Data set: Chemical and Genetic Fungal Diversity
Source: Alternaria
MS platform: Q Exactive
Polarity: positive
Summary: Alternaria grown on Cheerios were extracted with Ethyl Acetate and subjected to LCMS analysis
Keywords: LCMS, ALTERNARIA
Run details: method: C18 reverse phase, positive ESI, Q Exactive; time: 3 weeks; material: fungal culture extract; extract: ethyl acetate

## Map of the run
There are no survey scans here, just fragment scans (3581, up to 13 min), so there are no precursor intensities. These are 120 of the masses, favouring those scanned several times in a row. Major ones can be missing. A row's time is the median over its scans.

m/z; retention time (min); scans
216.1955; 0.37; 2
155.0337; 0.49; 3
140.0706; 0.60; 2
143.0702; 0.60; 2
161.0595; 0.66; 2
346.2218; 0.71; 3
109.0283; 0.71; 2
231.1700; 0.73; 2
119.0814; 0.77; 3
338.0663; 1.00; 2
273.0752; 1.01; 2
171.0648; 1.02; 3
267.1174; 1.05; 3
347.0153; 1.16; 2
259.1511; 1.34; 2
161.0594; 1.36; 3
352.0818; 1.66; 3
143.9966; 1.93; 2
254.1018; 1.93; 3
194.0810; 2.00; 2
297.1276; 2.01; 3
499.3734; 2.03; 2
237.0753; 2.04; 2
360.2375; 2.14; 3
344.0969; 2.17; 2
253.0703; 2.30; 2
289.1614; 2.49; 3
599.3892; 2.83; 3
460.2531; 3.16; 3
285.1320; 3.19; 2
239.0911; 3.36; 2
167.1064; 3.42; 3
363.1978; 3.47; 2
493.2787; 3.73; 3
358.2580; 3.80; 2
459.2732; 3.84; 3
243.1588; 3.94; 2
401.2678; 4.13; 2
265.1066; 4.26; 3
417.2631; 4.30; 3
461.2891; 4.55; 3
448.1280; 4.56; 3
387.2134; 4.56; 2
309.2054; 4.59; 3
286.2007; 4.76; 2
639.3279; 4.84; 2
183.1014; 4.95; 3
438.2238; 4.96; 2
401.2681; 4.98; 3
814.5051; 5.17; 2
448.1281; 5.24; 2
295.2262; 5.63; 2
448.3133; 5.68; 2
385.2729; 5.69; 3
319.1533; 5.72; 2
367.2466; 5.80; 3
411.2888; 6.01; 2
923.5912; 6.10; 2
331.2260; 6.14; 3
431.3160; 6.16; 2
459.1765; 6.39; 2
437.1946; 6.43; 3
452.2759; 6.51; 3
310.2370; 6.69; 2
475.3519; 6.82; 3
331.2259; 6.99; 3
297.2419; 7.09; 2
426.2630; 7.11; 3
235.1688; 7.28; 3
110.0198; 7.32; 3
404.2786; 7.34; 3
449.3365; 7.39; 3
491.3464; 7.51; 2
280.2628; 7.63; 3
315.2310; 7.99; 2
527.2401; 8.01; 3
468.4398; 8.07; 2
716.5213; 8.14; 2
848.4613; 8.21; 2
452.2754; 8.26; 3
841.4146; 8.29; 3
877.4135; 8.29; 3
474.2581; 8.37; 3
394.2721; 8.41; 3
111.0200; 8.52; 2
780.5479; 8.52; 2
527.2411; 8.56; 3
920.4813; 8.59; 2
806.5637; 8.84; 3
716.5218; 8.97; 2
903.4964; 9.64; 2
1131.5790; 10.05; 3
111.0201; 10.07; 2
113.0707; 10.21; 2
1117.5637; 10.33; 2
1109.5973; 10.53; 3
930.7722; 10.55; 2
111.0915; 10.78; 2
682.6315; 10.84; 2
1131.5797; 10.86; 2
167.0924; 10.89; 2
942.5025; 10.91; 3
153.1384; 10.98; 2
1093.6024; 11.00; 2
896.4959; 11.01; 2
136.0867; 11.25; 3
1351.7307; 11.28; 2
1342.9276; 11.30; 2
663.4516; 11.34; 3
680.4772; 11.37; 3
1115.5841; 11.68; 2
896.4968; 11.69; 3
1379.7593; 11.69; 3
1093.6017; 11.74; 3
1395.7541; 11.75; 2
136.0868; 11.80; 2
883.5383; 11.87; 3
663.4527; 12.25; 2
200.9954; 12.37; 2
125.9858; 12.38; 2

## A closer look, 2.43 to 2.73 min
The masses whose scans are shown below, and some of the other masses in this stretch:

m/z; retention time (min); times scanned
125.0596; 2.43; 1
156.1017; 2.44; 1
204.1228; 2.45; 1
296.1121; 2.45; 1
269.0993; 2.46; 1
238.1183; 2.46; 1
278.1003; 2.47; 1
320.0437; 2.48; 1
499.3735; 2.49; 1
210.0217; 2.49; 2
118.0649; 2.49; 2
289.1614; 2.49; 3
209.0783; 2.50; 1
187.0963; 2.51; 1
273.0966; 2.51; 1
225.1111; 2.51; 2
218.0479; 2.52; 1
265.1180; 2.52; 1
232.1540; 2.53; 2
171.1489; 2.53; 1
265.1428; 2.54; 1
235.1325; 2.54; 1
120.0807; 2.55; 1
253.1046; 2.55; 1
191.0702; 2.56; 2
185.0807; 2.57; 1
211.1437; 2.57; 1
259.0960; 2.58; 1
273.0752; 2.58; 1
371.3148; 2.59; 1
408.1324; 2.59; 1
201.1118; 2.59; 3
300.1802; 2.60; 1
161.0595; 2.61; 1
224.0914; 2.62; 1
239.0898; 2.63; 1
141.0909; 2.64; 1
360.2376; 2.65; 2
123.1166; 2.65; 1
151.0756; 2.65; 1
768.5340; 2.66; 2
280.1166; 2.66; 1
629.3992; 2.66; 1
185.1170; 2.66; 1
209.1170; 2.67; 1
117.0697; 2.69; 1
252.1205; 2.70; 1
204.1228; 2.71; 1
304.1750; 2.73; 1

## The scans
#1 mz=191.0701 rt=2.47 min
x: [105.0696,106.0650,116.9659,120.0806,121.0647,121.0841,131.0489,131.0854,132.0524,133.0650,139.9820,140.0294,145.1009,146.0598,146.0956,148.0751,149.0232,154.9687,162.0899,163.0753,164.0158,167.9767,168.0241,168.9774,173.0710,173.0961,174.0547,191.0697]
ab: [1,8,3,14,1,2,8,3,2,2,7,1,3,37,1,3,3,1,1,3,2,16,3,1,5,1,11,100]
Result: Neutral losses: C2H4O2 to 131.0489. Small ions: 131.0854 C10H11+. Formula: undetermined. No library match.

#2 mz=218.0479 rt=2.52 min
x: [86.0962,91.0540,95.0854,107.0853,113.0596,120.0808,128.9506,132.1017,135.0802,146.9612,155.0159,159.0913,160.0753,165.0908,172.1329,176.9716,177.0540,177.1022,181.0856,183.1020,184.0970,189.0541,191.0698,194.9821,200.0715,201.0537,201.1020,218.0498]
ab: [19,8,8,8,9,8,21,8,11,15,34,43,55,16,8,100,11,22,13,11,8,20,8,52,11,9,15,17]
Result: Small ions: 120.0808 C8H10N+, 113.0596 C6H9O2+, 95.0854 C7H11+, 91.0540 C7H7+. Formula: undetermined. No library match.

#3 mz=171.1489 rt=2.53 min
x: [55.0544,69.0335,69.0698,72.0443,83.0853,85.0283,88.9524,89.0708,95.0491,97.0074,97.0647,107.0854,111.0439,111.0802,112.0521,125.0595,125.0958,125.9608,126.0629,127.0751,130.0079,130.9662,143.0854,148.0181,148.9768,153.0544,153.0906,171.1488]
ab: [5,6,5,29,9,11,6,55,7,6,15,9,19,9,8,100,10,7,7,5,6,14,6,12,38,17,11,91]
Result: Ion formula C9H19N2O+; adduct and structure open. This scan alone may not settle the call.

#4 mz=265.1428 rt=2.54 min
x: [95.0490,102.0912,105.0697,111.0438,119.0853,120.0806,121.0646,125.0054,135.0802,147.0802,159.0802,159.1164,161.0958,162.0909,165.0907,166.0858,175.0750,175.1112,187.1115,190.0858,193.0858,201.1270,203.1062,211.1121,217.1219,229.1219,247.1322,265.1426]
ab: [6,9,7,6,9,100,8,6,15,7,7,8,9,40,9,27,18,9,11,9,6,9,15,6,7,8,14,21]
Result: Neutral losses: H2O to 247.1322. Small ions: 159.1164 C12H15+, 135.0802 C9H11O+, 121.0646 C8H9O+, 120.0806 C8H10N+, 119.0853 C9H11+, 111.0438 C6H7O2+, 105.0697 C8H9+, 102.0912 C5H12NO+, 95.0490 C6H7O+. Possible markers: 120.0806 (phenylalanine immonium). Formula: undetermined. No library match.

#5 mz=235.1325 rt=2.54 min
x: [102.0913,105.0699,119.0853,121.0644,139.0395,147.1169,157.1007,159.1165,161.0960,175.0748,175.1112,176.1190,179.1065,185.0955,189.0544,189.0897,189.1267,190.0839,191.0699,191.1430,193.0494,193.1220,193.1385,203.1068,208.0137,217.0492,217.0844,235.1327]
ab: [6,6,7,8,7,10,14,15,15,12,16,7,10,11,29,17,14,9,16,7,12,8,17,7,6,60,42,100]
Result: Ion formula C14H19O3+; adduct and structure open. May be an in-source fragment.
Fragment ions: 105.0699 = C8H9+ | 119.0853 = C9H11+ | 121.0644 = C8H9O+ | 139.0395 = C7H7O3+ loss of C7H12 | 147.1169 = C11H15+ loss of C3H4O3 | 157.1007 = C12H13+ loss of C2H6O3 | 159.1165 = C12H15+ loss of C2H4O3 | 161.0960 = C11H13O+ loss of C3H6O2 | 175.0748 = C11H11O2+ loss of C3H8O | 175.1112 = C12H15O+ loss of C2H4O2 | 176.1190 = C12H16O+• | 179.1065 = C11H15O2+ loss of C3H4O | 185.0955 = C13H13O+ | 189.0897 = C12H13O2+ loss of C2H6O | 189.1267 = C13H17O+ loss of CH2O2 | 191.0699 = C11H11O3+ loss of C3H8 | 191.1430 = C13H19O+ loss of CO2 | 193.1220 = C12H17O2+ loss of C2H2O | 203.1068 = C13H15O2+ loss of CH4O | 235.1327 = C14H19O3+ (precursor)

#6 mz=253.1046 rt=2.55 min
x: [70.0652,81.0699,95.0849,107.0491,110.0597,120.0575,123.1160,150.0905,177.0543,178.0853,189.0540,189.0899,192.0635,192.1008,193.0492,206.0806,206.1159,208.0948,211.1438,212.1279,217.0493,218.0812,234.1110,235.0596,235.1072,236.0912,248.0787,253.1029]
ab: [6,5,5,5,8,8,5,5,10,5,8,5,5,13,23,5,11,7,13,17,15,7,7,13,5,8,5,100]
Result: Neutral losses: CH2O2 + H2O to 189.0899. Small ions: 123.1160 C9H15+, 110.0597 C6H8NO+, 95.0849 C7H11+, 81.0699 C6H9+, 70.0652 C4H8N+. Possible markers: 70.0652 (proline immonium). Formula: undetermined. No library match.

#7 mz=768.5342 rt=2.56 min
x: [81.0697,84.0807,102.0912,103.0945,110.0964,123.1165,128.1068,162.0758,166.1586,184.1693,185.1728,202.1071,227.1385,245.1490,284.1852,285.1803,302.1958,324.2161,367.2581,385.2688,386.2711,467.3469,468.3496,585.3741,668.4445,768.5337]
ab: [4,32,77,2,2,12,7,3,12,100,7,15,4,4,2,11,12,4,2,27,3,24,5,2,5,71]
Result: Small ions: 166.1586 C11H20N+, 128.1068 C7H14NO+, 123.1165 C9H15+, 102.0912 C5H12NO+, 84.0807 C5H10N+. Possible markers: 84.0807 (lysine or pipecolate immonium). Formula: undetermined. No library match.

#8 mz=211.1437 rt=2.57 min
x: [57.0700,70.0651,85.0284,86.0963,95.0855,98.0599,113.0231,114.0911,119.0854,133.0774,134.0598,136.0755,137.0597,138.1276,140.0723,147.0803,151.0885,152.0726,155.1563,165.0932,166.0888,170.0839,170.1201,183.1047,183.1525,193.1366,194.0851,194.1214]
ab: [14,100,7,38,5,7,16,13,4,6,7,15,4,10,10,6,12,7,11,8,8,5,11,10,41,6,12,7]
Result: Small ions: 138.1276 C9H16N+, 136.0755 C8H10NO+, 114.0911 C6H12NO+, 98.0599 C5H8NO+, 86.0963 C5H12N+, 85.0284 C4H5O2+, 70.0651 C4H8N+, 57.0700 C4H9+. Possible markers: 86.0963 (leucine or isoleucine immonium), 70.0651 (proline immonium). Formula: undetermined. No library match.

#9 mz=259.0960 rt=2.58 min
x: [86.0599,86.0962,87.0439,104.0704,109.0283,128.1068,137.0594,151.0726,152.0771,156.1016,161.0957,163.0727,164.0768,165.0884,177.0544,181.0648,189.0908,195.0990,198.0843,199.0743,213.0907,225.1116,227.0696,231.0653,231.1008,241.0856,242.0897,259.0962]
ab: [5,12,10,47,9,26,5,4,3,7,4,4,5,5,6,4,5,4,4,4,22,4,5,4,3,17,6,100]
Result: Neutral losses: H2O to 241.0856, CH4O to 227.0696, CH2O2 to 213.0907. Small ions: 156.1016 C8H14NO2+, 128.1068 C7H14NO+, 109.0283 C6H5O2+, 104.0704 C4H10NO2+, 87.0439 C4H7O2+, 86.0962 C5H12N+, 86.0599 C4H8NO+. Possible markers: 86.0962 (leucine or isoleucine immonium). Formula: undetermined. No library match.

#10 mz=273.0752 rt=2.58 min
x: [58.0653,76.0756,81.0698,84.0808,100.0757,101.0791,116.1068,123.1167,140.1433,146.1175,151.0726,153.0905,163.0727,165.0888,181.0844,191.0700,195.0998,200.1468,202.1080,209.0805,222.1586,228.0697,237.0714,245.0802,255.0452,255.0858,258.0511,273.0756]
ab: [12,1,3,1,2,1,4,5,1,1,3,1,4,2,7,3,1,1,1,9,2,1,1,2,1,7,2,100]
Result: Neutral losses: CO to 245.0802. Small ions: 116.1068 C6H14NO+, 100.0757 C5H10NO+, 84.0808 C5H10N+, 81.0698 C6H9+, 76.0756 C3H10NO+, 58.0653 C3H8N+. Formula: undetermined. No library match.

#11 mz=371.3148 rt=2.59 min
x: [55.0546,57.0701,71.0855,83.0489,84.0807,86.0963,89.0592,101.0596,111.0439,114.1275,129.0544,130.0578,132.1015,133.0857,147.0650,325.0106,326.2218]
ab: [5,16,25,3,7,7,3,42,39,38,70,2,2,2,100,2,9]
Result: Likely Di(2-ethylhexyl) adipate, CCCCC(CC)COC(=O)CCCCC(=O)OCC(CC)CCCC (C22H42O4, [M+H]+).
Fragment ions: 55.0546 = C4H7+ | 57.0701 = C4H9+ (*CCCC) | 71.0855 = C5H11+ | 101.0596 = C5H9O2+ | 111.0439 = C6H7O2+ | 129.0544 = C6H9O3+ | 147.0650 = C6H11O4+
Chance of each structure for C22H42O4 [M+H]+: Di(2-ethylhexyl) adipate, CCCCC(CC)COC(=O)CCCCC(=O)OCC(CC)CCCC 0.87 | other 0.13

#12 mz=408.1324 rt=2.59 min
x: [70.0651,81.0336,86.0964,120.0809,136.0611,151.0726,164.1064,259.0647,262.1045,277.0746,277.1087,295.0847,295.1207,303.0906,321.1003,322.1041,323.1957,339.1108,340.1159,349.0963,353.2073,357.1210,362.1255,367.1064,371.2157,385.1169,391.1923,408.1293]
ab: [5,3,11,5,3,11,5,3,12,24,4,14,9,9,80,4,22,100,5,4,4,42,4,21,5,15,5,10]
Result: Best ion formula, uncertain: C20H18F4N3O2+.
Fragment ions: 70.0651 = C4H8N+ | 86.0964 = C5H12N+ | 151.0726 = C7H10F3+ | 164.1064 = C10H14NO+ | 262.1045 = C12H15F3NO2+ | 295.0847 = C15H11F4N2+ | 321.1003 = C17H13F4N2+ loss of C3H5NO2 | 349.0963 = C18H13F4N2O+ loss of C2H5NO | 362.1255 = C19H16F4N3+ loss of CH2O2 | 367.1064 = C18H15F4N2O2+ loss of C2H3N | 408.1293 = C20H18F4N3O2+ (precursor)

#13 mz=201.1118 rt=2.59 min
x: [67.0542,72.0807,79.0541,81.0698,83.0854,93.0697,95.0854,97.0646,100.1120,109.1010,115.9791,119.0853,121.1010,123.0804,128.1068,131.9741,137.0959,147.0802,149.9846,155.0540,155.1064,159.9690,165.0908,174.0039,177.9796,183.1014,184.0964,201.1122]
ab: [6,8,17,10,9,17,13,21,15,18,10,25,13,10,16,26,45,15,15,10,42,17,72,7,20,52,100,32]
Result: Likely formula C10H16O4 ([M+H]+, ion C10H17O4+).
Fragment ions: 67.0542 = C5H7+ | 79.0541 = C6H7+ | 81.0698 = C6H9+ | 83.0854 = C6H11+ | 93.0697 = C7H9+ | 95.0854 = C7H11+ | 97.0646 = C6H9O+ | 109.1010 = C8H13+ loss of C2H4O4 | 119.0853 = C9H11+ | 121.1010 = C9H13+ loss of CH4O4 | 123.0804 = C8H11O+ loss of C2H6O3 | 137.0959 = C9H13O+ loss of CH2O2 + H2O | 147.0802 = C10H11O+ loss of 3 H2O | 155.1064 = C9H15O2+ loss of CH2O2 | 165.0908 = C10H13O2+ loss of 2 H2O | 183.1014 = C10H15O3+ loss of H2O | 201.1122 = C10H17O4+ (precursor)

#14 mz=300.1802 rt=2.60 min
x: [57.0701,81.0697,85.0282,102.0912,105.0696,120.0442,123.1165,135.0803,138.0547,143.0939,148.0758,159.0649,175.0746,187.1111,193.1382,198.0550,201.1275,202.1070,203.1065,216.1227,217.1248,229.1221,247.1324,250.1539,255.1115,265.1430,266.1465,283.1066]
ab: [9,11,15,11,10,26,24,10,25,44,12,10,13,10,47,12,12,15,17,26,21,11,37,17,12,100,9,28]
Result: Best ion formula, uncertain: C15H26NO5+.
Fragment ions: 57.0701 = C4H9+ | 81.0697 = C6H9+ | 85.0282 = C4H5O2+ | 105.0696 = C8H9+ | 123.1165 = C9H15+ | 135.0803 = C9H11O+ | 159.0649 = C7H11O4+ | 187.1111 = C13H15O+ | 201.1275 = C14H17O+ | 202.1070 = C9H16NO4+ loss of C6H10O | 203.1065 = C13H15O2+ | 216.1227 = C10H18NO4+ loss of C5H8O | 229.1221 = C15H17O2+ | 247.1324 = C15H19O3+ loss of 2 H2O + NH3 | 265.1430 = C15H21O4+ loss of H2O + NH3

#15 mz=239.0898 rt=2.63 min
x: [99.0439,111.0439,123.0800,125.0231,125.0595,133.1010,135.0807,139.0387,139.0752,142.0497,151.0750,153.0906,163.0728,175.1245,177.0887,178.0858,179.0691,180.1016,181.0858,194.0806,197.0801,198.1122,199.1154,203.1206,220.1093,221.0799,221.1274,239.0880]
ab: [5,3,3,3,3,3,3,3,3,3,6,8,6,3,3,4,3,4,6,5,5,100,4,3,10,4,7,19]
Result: Best ion formula, uncertain: C12H15O5+. This scan alone may not settle the call. Some main peaks are unassigned, so the spectrum may be mixed.

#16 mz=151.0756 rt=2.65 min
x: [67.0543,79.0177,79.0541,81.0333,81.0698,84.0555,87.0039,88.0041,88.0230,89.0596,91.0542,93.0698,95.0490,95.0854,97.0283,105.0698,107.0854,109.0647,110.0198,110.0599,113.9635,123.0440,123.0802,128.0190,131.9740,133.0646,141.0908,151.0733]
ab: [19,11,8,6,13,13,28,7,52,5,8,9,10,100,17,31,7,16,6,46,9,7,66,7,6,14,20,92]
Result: Neutral losses: H2O to 133.0646, CO to 123.0802, C2H2O to 109.0647, CH2O2 to 105.0698. Small ions: 123.0802 C8H11O+, 123.0440 C7H7O2+, 110.0599 C6H8NO+, 109.0647 C7H9O+, 107.0854 C8H11+, 105.0698 C8H9+, 97.0283 C5H5O2+, 95.0854 C7H11+, 95.0490 C6H7O+, 93.0698 C7H9+, 91.0542 C7H7+, 84.0555 C3H6N3+, 81.0698 C6H9+, 81.0333 C5H5O+, 79.0541 C6H7+, 79.0177 C5H3O+, 67.0543 C5H7+. Formula: undetermined. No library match.

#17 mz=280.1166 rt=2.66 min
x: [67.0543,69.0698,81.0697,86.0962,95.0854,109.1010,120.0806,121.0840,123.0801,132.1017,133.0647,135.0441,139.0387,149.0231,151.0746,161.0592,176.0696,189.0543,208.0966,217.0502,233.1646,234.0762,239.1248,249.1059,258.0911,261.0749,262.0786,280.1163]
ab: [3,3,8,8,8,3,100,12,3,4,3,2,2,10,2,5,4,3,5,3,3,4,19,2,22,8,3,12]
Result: Best ion formula, uncertain: C14H18NO5+.
Fragment ions: 81.0697 = C6H9+ | 86.0962 = C5H12N+ | 95.0854 = C7H11+ | 120.0806 = C8H10N+ | 149.0231 = C8H5O3+ | 161.0592 = C10H9O2+ | 208.0966 = C11H14NO3+ loss of C3H4O2 | 280.1163 = C14H18NO5+ (precursor)

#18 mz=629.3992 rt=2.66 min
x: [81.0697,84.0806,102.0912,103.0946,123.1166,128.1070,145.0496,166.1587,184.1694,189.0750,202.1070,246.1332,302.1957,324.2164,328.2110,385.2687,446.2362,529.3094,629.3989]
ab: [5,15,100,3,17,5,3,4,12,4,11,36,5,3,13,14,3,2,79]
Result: Best ion formula, uncertain: C32H57N2O10+.
Fragment ions: 81.0697 = C6H9+ | 84.0806 = C5H10N+ | 102.0912 = C5H12NO+ | 123.1166 = C9H15+ | 128.1070 = C7H14NO+ | 166.1587 = C11H20N+ | 184.1694 = C11H22NO+ | 202.1070 = C9H16NO4+ | 246.1332 = C11H20NO5+ | 302.1957 = C15H28NO5+ | 328.2110 = C17H30NO5+ | 385.2687 = C20H37N2O5+ | 629.3989 = C32H57N2O10+ (precursor)
Chance of each structure for C32H56N2O10 [M+H]+: CC1(C)CC(OC(=O)CCC(=O)OCCOC(=O)CCC(=O)OC2CC(C)(C)N(CCO)C(C)(C)C2)CC(C)(C)N1CCO (in silico) 0.14 | other 0.86

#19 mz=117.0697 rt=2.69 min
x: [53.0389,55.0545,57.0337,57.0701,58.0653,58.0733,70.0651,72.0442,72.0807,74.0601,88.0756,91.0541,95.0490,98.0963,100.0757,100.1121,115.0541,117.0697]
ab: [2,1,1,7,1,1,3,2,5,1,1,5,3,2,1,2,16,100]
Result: Small ions: 115.0541 C9H7+, 91.0541 C7H7+, 55.0545 C4H7+, 53.0389 C4H5+. Possible markers: 91.0541 (benzyl or tropylium). Formula: undetermined. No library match.

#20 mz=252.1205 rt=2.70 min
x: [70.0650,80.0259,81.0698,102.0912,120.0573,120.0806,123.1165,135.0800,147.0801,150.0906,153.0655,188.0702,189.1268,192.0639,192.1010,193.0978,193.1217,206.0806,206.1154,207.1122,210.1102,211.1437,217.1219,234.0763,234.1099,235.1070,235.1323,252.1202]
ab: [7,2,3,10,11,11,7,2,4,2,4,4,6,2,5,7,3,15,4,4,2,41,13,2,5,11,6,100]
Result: Ion formula C11H19NNaO4+; adduct and structure open. This ion alone may not settle the call.

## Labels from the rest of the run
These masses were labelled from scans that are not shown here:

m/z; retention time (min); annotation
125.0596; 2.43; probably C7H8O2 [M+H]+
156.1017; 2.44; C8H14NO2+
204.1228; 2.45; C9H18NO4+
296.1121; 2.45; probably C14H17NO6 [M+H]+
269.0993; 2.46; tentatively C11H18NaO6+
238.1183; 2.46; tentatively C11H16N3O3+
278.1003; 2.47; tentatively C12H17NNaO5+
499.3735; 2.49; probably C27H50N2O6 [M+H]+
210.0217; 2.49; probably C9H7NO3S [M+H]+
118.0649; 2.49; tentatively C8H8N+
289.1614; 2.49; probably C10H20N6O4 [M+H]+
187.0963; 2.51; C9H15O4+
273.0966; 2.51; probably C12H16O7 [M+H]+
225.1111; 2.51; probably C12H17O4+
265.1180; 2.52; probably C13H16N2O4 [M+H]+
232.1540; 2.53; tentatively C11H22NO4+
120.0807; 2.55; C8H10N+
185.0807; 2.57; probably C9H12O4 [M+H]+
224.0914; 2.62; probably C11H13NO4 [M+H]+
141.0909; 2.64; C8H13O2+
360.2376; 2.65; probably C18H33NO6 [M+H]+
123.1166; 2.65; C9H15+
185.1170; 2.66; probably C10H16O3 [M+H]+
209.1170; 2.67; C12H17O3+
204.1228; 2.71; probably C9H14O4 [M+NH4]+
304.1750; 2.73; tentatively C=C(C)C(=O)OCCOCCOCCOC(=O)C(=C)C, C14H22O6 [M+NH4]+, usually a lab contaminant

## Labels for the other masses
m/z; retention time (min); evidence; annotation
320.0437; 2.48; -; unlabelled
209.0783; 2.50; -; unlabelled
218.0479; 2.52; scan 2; unlabelled
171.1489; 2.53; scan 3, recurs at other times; probably C9H19N2O+ (perhaps background, or a peak's tail)
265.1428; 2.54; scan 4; unlabelled
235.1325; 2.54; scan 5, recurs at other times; C14H19O3+ (perhaps background, or a peak's tail)
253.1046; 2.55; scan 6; unlabelled
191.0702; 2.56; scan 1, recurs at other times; unlabelled (perhaps background, or a peak's tail)
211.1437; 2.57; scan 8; unlabelled
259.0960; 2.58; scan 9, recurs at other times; unlabelled (perhaps background, or a peak's tail)
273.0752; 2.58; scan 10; unlabelled
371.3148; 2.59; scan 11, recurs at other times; likely Di(2-ethylhexyl) adipate, C22H42O4 [M+H]+, usually a lab contaminant (perhaps background, or a peak's tail)
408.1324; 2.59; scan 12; tentatively C20H18F4N3O2+
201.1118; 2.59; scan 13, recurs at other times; probably C10H16O4 [M+H]+ (perhaps background, or a peak's tail)
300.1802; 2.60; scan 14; tentatively C15H26NO5+
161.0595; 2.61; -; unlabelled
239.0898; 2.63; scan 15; tentatively C12H15O5+ (the spectrum may be mixed)
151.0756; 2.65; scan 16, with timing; probably [M+H-2H2O]+ of the molecule that gives 204.1228 (C9H14O4)
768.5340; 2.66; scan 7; unlabelled
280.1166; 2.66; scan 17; tentatively C14H18NO5+
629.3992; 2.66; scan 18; tentatively C32H57N2O10+
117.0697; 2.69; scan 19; unlabelled
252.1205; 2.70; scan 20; probably C11H19NNaO4+

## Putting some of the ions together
- At 2.71 min, 2 masses probably come from one molecule, C9H14O4: 204.1228 [M+NH4]+ and 151.0756 [M+H-2H2O]+.